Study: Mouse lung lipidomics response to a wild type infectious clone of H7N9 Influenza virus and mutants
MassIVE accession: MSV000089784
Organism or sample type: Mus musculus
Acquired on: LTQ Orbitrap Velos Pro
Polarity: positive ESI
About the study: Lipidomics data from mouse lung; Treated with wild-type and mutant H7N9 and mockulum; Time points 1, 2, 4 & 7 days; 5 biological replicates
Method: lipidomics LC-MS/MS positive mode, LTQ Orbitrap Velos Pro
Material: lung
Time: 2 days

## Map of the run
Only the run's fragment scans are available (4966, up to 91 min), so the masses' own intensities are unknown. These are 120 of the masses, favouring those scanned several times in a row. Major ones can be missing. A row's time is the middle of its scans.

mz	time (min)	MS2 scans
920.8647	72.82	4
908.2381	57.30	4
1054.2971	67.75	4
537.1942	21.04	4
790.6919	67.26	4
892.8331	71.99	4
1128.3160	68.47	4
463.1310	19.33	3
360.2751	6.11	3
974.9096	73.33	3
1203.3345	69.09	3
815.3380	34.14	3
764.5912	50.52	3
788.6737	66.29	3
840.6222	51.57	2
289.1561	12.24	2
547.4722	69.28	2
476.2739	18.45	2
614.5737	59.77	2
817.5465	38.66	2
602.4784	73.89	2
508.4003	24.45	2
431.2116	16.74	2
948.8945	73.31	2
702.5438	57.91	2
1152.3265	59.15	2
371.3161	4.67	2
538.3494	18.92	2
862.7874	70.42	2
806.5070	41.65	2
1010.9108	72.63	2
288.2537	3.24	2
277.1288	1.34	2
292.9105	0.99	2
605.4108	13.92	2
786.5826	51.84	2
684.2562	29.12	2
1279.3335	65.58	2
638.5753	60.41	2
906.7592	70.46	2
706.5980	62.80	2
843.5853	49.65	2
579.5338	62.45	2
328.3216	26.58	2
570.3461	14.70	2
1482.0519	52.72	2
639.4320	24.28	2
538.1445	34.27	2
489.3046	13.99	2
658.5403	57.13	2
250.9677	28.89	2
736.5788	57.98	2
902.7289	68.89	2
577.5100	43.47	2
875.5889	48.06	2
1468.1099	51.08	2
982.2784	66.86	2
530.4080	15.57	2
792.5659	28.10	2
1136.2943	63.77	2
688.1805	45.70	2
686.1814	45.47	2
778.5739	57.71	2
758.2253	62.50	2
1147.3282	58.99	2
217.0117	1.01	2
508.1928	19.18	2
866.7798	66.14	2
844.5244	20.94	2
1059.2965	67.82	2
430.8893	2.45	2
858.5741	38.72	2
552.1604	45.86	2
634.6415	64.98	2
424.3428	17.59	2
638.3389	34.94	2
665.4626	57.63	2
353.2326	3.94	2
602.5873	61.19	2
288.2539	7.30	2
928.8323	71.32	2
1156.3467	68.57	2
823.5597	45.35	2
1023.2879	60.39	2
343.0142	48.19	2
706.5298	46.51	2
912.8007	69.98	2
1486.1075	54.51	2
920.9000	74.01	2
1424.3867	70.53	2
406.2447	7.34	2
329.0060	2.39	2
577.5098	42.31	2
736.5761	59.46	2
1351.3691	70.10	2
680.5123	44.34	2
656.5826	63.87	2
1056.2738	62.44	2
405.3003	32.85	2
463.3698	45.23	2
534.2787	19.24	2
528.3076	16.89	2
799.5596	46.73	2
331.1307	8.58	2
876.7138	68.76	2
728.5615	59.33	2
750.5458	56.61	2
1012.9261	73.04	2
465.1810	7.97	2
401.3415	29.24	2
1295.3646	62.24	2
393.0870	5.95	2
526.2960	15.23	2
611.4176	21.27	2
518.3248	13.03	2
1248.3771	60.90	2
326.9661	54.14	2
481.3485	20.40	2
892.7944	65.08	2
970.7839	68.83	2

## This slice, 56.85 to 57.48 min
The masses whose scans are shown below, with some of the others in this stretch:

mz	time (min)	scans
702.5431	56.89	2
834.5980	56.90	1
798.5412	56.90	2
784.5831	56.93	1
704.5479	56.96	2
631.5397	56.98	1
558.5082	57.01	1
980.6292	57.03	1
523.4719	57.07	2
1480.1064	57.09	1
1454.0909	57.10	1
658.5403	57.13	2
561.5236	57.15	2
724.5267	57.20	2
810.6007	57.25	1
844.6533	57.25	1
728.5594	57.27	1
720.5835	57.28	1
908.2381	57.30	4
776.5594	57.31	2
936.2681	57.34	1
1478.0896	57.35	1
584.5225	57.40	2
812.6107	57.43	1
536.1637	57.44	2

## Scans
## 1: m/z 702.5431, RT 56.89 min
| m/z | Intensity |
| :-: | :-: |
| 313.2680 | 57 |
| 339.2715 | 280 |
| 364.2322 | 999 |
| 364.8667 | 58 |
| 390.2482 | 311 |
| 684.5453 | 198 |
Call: Ion formula C39H77NO7P+; adduct and structure open. A better scan would help confirm this. Confidence 0.97.

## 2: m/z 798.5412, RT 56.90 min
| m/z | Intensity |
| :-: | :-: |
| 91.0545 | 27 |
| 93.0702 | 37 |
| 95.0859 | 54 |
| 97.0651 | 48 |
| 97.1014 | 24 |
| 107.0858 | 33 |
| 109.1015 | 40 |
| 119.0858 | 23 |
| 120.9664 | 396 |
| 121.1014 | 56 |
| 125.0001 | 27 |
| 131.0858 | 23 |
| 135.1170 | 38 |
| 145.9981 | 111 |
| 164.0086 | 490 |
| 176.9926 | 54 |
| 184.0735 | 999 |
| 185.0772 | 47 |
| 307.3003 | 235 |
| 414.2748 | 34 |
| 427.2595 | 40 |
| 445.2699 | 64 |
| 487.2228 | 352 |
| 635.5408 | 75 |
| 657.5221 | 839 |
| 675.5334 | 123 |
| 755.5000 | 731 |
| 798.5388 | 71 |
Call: Ion formula C45H78NNaO7P+; adduct and structure open. Confidence 0.92.

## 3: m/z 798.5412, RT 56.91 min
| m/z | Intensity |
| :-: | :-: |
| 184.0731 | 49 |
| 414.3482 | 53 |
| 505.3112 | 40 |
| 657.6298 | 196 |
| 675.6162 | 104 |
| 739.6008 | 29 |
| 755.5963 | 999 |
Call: Ion formula C45H78NNaO7P+; adduct and structure open. A better scan would help confirm this. Much of the strong signal is not assigned to this ion.

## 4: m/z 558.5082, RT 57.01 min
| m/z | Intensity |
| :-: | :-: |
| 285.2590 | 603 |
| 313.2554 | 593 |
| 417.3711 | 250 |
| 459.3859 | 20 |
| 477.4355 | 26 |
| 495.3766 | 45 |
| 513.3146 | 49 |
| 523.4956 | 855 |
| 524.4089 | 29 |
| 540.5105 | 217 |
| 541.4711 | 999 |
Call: Tentative composition C33H68NO5+.

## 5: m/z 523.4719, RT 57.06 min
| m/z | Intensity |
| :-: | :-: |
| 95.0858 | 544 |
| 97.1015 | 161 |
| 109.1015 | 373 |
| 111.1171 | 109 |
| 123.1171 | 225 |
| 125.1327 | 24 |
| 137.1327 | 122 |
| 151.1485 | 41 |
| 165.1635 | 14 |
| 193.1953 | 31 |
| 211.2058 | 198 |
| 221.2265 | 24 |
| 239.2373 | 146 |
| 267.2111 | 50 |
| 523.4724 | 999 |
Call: Ion formula C33H63O4+; adduct and structure open. Confidence 0.96.

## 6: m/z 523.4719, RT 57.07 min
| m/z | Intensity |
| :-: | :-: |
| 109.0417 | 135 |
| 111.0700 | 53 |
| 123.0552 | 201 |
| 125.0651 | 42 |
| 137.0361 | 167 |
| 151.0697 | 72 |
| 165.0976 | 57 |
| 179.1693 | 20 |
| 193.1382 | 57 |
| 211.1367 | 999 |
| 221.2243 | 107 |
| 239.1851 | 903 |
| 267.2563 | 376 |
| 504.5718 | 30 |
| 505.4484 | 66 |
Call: Ion formula C33H63O4+; adduct and structure open. A better scan would help confirm this.

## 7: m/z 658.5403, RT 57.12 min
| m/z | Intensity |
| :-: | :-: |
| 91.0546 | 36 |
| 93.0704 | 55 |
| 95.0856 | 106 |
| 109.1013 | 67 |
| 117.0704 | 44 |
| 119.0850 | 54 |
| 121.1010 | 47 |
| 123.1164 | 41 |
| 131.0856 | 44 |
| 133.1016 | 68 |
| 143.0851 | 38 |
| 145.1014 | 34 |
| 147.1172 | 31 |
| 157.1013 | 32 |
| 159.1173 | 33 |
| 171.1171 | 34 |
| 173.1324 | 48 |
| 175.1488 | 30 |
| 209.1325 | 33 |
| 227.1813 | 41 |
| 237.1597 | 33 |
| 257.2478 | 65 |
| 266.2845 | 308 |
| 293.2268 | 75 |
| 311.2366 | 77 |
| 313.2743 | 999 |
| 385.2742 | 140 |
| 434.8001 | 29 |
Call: Ion formula C41H72NO5+; adduct and structure open. Confidence 1.00. Likely class: Glycerolipids.

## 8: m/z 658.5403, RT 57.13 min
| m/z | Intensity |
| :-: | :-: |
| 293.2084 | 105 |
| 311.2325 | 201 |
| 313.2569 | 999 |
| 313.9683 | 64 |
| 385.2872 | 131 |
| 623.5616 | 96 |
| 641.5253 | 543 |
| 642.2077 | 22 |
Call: Ion formula C41H72NO5+; adduct and structure open. A better scan would help confirm this. Much of the strong signal is not assigned to this ion.

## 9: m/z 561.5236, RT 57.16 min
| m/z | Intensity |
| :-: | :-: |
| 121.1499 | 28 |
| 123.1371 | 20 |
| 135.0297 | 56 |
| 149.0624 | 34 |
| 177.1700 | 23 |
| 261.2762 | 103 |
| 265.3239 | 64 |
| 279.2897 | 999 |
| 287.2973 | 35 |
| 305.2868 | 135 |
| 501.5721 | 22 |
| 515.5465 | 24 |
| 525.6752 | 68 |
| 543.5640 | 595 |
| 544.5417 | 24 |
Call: Tentative composition C37H69O3+. A better scan would help confirm this. Much of the strong signal is not assigned to this ion.

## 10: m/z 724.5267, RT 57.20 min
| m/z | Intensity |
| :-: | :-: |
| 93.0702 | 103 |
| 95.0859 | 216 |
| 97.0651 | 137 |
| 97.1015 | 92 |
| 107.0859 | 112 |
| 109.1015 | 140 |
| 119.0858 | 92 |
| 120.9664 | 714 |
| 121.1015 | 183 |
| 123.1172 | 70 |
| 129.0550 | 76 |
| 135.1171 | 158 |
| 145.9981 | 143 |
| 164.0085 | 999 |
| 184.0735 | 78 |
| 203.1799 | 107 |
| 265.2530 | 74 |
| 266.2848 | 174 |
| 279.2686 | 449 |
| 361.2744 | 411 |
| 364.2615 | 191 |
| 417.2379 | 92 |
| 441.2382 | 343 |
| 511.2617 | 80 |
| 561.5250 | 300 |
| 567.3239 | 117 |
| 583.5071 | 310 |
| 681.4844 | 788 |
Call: Ion formula C39H76NNaO7P+; adduct and structure open. Confidence 0.95. Likely class: Glycerophospholipids.

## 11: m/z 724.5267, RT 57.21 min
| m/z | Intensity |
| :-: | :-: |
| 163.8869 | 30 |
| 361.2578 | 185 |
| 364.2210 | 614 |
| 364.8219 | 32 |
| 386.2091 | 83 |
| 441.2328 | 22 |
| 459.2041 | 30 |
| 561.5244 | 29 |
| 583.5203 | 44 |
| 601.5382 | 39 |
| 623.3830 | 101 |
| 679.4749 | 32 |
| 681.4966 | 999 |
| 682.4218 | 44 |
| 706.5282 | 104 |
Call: Ion formula C39H76NNaO7P+; adduct and structure open. A better scan would help confirm this. Much of the strong signal is not assigned to this ion.

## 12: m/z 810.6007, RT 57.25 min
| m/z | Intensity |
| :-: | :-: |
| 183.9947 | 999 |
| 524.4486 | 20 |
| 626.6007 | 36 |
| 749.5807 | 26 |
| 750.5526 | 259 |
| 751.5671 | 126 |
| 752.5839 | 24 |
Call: Tentatively the lipid PC 38:4 (C46H84NO8P, [M+H]+). A better scan would help confirm this. Confidence 0.67.

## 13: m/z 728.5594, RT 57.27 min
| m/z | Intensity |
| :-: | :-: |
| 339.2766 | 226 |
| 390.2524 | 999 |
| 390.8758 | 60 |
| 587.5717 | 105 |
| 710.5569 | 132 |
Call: Tentatively the lipid PE 36:1 (C41H80NO8P, [M+H-H2O]+). A better scan would help confirm this. Confidence 0.67.

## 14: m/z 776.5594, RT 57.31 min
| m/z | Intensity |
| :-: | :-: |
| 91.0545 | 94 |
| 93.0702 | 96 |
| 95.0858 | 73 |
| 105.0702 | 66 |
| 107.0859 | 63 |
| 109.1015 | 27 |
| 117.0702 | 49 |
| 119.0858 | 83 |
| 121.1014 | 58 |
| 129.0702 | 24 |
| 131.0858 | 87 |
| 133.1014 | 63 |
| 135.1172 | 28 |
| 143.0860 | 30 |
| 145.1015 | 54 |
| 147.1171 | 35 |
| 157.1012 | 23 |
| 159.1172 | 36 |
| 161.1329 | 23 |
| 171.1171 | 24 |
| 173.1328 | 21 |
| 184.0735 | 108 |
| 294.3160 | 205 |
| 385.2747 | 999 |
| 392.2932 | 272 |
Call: Ion formula C45H79NO7P+; adduct and structure open. Confidence 1.00.

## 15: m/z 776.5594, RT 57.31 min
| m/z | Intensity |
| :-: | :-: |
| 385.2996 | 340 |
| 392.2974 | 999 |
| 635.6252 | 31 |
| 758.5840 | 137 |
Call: Tentative composition C45H79NO7P+. Confidence 0.82.

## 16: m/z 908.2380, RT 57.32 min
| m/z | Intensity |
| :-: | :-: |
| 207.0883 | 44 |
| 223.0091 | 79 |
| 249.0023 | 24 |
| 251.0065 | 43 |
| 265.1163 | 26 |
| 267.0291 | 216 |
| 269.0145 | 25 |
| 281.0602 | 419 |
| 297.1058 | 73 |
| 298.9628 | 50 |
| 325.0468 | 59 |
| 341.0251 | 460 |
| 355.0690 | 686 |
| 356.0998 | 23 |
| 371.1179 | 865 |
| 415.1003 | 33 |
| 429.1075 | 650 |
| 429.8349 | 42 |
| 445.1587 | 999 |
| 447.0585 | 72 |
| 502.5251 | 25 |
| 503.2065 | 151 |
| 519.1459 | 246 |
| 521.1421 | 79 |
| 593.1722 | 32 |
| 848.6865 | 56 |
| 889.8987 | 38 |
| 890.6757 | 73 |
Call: Reads as siloxane background ion. A better scan would help confirm this. Confidence 0.93.

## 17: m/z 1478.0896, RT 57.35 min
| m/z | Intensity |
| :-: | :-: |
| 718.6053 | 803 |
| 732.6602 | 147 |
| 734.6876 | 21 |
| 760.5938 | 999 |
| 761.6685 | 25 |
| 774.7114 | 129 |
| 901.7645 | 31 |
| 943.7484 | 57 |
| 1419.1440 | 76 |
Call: Tentative composition C82H156N2NaO14P2+. This ion alone may not settle the call. Much of the strong signal is not assigned to this ion.

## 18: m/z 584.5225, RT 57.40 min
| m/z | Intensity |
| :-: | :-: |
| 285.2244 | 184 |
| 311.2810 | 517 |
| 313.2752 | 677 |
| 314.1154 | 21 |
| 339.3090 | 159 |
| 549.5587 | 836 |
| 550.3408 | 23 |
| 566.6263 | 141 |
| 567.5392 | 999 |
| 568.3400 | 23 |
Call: Ion formula C35H70NO5+; adduct and structure open. A better scan would help confirm this. Much of the strong signal is not assigned to this ion.

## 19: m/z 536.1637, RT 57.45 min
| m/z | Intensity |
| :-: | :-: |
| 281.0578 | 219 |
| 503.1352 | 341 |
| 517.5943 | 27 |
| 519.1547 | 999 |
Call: Reads as siloxane background ion. A better scan would help confirm this. Confidence 0.93.

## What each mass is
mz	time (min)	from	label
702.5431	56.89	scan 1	probably C39H77NO7P+
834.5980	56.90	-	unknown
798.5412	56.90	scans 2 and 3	C45H78NNaO7P+
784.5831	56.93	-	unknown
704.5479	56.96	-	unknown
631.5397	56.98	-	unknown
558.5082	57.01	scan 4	tentatively C33H68NO5+
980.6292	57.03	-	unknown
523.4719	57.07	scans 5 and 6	C33H63O4+
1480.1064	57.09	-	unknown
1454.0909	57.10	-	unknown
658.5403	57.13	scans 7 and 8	C41H72NO5+
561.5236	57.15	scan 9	tentatively C37H69O3+ (the spectrum may be mixed)
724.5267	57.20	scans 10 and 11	C39H76NNaO7P+
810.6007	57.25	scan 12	tentatively PC 38:4, C46H84NO8P [M+H]+
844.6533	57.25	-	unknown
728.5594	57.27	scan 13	tentatively PE 36:1, C41H80NO8P [M+H-H2O]+
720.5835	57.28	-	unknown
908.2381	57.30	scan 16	probably a siloxane background ion
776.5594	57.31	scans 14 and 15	C45H79NO7P+
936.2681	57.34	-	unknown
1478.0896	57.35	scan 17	tentatively C82H156N2NaO14P2+ (the spectrum may be mixed)
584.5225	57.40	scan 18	probably C35H70NO5+ (the spectrum may be mixed)
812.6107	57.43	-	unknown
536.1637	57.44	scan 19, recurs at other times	probably a siloxane background ion (perhaps background, or a peak's tail)